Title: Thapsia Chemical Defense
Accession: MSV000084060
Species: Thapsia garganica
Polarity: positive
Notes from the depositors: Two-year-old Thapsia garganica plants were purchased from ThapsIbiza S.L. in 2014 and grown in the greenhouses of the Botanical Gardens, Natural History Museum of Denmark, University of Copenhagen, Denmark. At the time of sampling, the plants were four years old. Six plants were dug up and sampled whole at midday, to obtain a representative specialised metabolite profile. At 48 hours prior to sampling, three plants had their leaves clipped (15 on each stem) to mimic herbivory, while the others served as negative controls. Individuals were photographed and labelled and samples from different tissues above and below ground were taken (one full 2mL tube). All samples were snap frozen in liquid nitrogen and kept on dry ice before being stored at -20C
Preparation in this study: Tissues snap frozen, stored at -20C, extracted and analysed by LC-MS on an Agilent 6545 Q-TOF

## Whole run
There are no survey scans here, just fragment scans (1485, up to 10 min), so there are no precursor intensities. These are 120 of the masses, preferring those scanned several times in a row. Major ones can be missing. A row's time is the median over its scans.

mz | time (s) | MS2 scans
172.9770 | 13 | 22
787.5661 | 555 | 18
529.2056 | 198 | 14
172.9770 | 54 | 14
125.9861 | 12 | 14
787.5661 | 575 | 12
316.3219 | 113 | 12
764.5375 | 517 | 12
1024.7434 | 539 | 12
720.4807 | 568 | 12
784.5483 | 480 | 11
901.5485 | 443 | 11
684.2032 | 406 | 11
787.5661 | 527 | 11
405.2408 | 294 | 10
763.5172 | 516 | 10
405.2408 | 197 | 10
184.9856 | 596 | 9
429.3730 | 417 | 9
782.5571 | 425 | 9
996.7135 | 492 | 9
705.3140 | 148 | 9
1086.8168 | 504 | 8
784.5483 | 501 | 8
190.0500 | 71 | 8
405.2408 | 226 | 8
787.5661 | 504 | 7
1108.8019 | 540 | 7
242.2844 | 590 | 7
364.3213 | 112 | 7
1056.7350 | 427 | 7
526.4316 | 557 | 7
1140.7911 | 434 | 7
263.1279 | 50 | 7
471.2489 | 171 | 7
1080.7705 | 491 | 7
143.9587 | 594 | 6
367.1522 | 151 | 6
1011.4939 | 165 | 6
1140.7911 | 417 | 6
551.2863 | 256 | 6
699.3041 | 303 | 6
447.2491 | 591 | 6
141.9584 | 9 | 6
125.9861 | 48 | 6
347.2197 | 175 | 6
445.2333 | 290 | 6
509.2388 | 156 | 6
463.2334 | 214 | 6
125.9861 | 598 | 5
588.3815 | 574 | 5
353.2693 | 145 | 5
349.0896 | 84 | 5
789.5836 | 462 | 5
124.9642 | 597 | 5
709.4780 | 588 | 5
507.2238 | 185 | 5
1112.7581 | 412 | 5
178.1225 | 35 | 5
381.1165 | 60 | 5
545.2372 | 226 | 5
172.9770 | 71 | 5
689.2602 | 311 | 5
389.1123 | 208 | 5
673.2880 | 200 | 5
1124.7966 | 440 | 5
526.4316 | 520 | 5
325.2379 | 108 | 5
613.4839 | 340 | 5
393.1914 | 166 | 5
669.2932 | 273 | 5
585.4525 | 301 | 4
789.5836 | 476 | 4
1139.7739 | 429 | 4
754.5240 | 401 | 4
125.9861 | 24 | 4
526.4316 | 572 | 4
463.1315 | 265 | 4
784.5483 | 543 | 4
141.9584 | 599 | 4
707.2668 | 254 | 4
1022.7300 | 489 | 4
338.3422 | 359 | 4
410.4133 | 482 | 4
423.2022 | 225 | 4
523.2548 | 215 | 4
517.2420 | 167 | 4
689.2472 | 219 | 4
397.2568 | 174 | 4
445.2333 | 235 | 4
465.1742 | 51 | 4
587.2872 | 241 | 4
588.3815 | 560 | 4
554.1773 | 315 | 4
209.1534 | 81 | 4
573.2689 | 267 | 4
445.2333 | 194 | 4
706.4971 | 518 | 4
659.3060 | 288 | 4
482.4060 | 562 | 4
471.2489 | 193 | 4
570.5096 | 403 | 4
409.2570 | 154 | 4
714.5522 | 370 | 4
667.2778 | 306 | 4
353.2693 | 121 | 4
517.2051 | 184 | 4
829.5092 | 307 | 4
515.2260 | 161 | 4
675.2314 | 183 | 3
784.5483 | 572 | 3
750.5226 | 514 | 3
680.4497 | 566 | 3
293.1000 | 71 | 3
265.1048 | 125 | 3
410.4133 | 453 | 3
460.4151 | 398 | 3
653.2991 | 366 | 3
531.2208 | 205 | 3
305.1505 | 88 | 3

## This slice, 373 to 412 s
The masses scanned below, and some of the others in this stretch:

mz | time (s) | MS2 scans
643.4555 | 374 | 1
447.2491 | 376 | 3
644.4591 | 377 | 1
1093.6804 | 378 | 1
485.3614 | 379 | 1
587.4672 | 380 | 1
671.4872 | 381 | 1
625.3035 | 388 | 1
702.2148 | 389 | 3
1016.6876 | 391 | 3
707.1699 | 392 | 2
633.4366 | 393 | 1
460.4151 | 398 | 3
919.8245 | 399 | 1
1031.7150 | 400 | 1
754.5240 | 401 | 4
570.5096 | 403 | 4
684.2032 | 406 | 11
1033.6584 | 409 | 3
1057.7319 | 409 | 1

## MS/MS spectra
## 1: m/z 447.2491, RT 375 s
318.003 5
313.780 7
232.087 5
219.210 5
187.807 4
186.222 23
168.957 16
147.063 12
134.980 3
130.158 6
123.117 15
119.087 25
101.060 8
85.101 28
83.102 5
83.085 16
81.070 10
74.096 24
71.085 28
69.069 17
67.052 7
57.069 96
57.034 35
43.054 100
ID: Tentatively CCCCCCCCCCCCCCCC(=O)OCC(O)COP(=O)(O)OC or a related isomer (C20H41O7P, [M+Na]+). Confidence 0.53. Likely class: Glycerophospholipids. This scan alone may not settle the call.
Peaks: m/z 219.210 C16H27+ | m/z 123.117 C9H15+ | m/z 101.060 C5H9O2+ | m/z 85.101 C6H13+ | m/z 83.085 C6H11+ | m/z 81.070 C6H9+ | m/z 71.085 C5H11+ | m/z 69.069 C5H9+ | m/z 57.069 C4H9+ | m/z 57.034 C3H5O+ | m/z 43.054 C3H7+

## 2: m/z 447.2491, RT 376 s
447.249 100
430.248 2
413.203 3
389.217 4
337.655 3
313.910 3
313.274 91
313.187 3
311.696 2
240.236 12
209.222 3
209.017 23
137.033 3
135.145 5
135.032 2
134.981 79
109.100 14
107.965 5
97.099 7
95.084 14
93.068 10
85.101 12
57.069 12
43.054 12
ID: Tentatively CCCCCCCCCCCCCCCC(=O)OCC(O)COP(=O)(O)OC or a related isomer (C20H41O7P, [M+Na]+). Confidence 0.52. Likely class: Glycerophospholipids.
Peaks: m/z 447.249 C20H41NaO7P+ precursor | m/z 313.274 C19H37O3+ | m/z 209.017 C4H11NaO6P+ | m/z 134.981 CH5NaO4P+ | m/z 109.100 C8H13+ | m/z 95.084 C7H11+ | m/z 85.101 C6H13+ | m/z 57.069 C4H9+ | m/z 43.054 C3H7+
Structure candidates for C20H41O7P [M+Na]+, most likely first: 0.33 CCCCCCCCCCCCCCCC(=O)OCC(O)COP(=O)(O)OC | 0.05 CCCCCCCCCCCCCCCC(=O)OC(CO)COP(=O)(O)OC (in silico) | 0.62 something else

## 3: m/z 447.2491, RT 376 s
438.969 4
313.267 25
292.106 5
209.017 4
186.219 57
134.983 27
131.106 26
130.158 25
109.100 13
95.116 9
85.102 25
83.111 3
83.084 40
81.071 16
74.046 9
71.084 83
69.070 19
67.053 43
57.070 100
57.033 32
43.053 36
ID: Tentatively CCCCCCCCCCCCCCCC(=O)OCC(O)COP(=O)(O)OC or a related isomer (C20H41O7P, [M+Na]+). Confidence 0.53. Likely class: Glycerophospholipids. This scan alone may not settle the call.
Peaks: m/z 209.017 C4H11NaO6P+ | m/z 134.983 C3H4O4P+ | m/z 131.106 C7H15O2+ | m/z 109.100 C8H13+ | m/z 85.102 C6H13+ | m/z 81.071 C6H9+ | m/z 71.084 C5H11+ | m/z 69.070 C5H9+ | m/z 57.070 C4H9+ | m/z 57.033 C3H5O+ | m/z 43.053 C3H7+

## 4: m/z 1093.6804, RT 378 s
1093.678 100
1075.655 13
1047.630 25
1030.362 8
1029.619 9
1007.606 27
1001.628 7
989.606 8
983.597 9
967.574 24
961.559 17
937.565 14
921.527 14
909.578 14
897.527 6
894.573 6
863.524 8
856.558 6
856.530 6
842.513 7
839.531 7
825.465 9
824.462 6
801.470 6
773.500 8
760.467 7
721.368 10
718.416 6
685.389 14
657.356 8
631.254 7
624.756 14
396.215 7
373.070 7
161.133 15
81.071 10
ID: Small ions: 161.133 C12H17+, 81.071 C6H9+.

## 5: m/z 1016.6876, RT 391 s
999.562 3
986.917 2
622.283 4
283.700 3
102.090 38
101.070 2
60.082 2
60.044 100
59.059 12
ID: Ion formula probably C54H98NO16+. Confidence 0.54.

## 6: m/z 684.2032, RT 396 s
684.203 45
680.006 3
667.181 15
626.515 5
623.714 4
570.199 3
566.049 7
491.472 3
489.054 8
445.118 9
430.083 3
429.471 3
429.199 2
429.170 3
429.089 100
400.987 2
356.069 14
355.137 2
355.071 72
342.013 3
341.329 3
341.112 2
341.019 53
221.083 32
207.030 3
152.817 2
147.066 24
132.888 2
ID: Reads as siloxane background ion. Confidence 0.95.

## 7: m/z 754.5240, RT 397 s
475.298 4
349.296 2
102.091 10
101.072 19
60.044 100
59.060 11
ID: Small ions: 101.072 C4H9N2O+, 60.044 C2H6NO+, 59.060 C2H7N2+.

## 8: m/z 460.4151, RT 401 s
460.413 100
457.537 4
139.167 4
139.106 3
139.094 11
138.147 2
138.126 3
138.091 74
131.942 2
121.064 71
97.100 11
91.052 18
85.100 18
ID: Ion C30H54NO2+, likely [M+H]+ of C30H53NO2; structure open. This scan alone may not settle the call. Confidence 0.91.
Peaks: m/z 460.413 C30H54NO2+ precursor | m/z 138.091 C8H12NO+ | m/z 121.064 C8H9O+ | m/z 97.100 C7H13+ | m/z 85.100 C6H13+

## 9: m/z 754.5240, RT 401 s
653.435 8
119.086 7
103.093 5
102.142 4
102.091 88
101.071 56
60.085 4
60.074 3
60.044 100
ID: Small ions: 119.086 C9H11+, 101.071 C4H9N2O+, 60.044 C2H6NO+.

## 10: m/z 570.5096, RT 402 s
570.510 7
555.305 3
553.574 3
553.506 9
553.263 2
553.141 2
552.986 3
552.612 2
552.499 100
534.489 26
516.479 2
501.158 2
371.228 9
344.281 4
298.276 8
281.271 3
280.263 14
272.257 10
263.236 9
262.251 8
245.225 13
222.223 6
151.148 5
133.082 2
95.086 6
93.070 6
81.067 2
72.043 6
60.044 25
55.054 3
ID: A weak lead: Cer 34:1;O4, C34H67NO5, [M+H]+. Confidence 0.63.
Peaks: m/z 570.510 C34H68NO5+ precursor | m/z 552.499 C34H66NO4+ (H2O lost) | m/z 534.489 C34H64NO3+ (2 H2O lost) | m/z 280.263 C18H34NO+ | m/z 272.257 C16H34NO2+ | m/z 263.236 C18H31O+ | m/z 262.251 C18H32N+ | m/z 245.225 C18H29+ | m/z 151.148 C11H19+ | m/z 95.086 C7H11+ | m/z 93.070 C7H9+ | m/z 72.043 C3H6NO+ | m/z 60.044 C2H6NO+

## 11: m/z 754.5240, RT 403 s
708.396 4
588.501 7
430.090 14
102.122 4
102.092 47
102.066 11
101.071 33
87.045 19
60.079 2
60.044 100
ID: Small ions: 102.092 C5H12NO+, 101.071 C4H9N2O+, 60.044 C2H6NO+.

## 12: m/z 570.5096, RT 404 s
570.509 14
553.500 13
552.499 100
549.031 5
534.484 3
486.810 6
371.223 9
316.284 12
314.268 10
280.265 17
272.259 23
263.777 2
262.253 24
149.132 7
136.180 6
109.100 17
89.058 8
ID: A weak lead: Cer 34:1;O4, C34H67NO5, [M+H]+. Confidence 0.61.
Peaks: m/z 570.509 C34H68NO5+ precursor | m/z 552.499 C34H66NO4+ (H2O lost) | m/z 316.284 C18H38NO3+ | m/z 314.268 C18H36NO3+ | m/z 280.265 C18H34NO+ | m/z 272.259 C16H34NO2+ | m/z 262.253 C18H32N+ | m/z 149.132 C11H17+ | m/z 109.100 C8H13+

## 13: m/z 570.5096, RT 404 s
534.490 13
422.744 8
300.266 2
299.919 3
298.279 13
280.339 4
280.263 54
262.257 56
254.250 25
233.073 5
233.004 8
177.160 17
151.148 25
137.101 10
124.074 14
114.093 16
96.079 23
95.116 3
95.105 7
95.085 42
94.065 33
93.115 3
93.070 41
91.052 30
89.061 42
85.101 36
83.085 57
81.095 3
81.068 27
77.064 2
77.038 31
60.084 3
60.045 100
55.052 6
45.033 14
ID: A weak lead: Cer 34:1;O4, C34H67NO5, [M+H]+. Confidence 0.56.
Peaks: m/z 534.490 C34H64NO3+ (2 H2O lost) | m/z 280.263 C18H34NO+ | m/z 151.148 C11H19+ | m/z 95.085 C7H11+ | m/z 94.065 C6H8N+ | m/z 93.070 C7H9+ | m/z 85.101 C6H13+ | m/z 83.085 C6H11+ | m/z 77.038 C6H5+ | m/z 60.045 C2H6NO+ | m/z 45.033 C2H5O+

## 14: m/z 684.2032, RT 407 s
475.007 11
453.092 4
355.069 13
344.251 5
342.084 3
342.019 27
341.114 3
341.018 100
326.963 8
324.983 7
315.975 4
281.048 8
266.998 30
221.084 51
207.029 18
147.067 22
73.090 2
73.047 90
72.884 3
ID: Reads as siloxane background ion. Confidence 0.95.

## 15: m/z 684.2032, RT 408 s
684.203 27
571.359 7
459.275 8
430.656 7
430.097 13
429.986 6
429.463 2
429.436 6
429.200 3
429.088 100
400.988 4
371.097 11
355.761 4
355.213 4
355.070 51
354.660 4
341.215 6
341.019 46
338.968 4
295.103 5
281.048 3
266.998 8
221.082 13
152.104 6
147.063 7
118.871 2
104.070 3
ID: Reads as siloxane background ion. Confidence 0.95.

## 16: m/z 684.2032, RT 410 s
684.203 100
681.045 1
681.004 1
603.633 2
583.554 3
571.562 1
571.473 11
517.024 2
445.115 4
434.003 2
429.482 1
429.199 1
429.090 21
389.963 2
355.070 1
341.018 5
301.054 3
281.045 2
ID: Reads as siloxane background ion. This scan alone may not settle the call. Confidence 0.93.

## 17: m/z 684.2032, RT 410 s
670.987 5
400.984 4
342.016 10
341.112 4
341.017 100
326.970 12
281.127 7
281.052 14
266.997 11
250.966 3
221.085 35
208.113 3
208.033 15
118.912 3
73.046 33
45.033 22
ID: Reads as siloxane background ion. This scan alone may not settle the call. Confidence 0.93.

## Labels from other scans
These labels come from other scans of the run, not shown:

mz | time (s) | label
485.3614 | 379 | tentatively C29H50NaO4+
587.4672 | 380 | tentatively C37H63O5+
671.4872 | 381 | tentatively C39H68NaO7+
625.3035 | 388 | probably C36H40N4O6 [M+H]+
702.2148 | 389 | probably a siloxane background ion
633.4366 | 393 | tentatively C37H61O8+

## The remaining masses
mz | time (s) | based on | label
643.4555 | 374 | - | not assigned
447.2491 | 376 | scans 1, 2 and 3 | tentatively CCCCCCCCCCCCCCCC(=O)OCC(O)COP(=O)(O)OC or an isomer, C20H41O7P [M+Na]+
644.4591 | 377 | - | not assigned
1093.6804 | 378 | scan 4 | not assigned
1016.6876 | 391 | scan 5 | tentatively C54H98NO16+
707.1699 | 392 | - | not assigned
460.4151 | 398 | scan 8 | probably C30H53NO2 [M+H]+
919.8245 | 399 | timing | probably [2M+H]+ of the molecule that gives 460.4151 (C30H53NO2)
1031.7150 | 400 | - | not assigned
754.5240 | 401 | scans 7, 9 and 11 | not assigned
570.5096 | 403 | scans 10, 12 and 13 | tentatively Cer 34:1;O4, C34H67NO5 [M+H]+
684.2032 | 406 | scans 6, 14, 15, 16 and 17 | probably a siloxane background ion
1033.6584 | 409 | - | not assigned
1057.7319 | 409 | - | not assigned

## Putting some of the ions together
- At 398 s, 2 masses probably come from one molecule, C30H53NO2: 460.4151 [M+H]+ and 919.8245 [2M+H]+.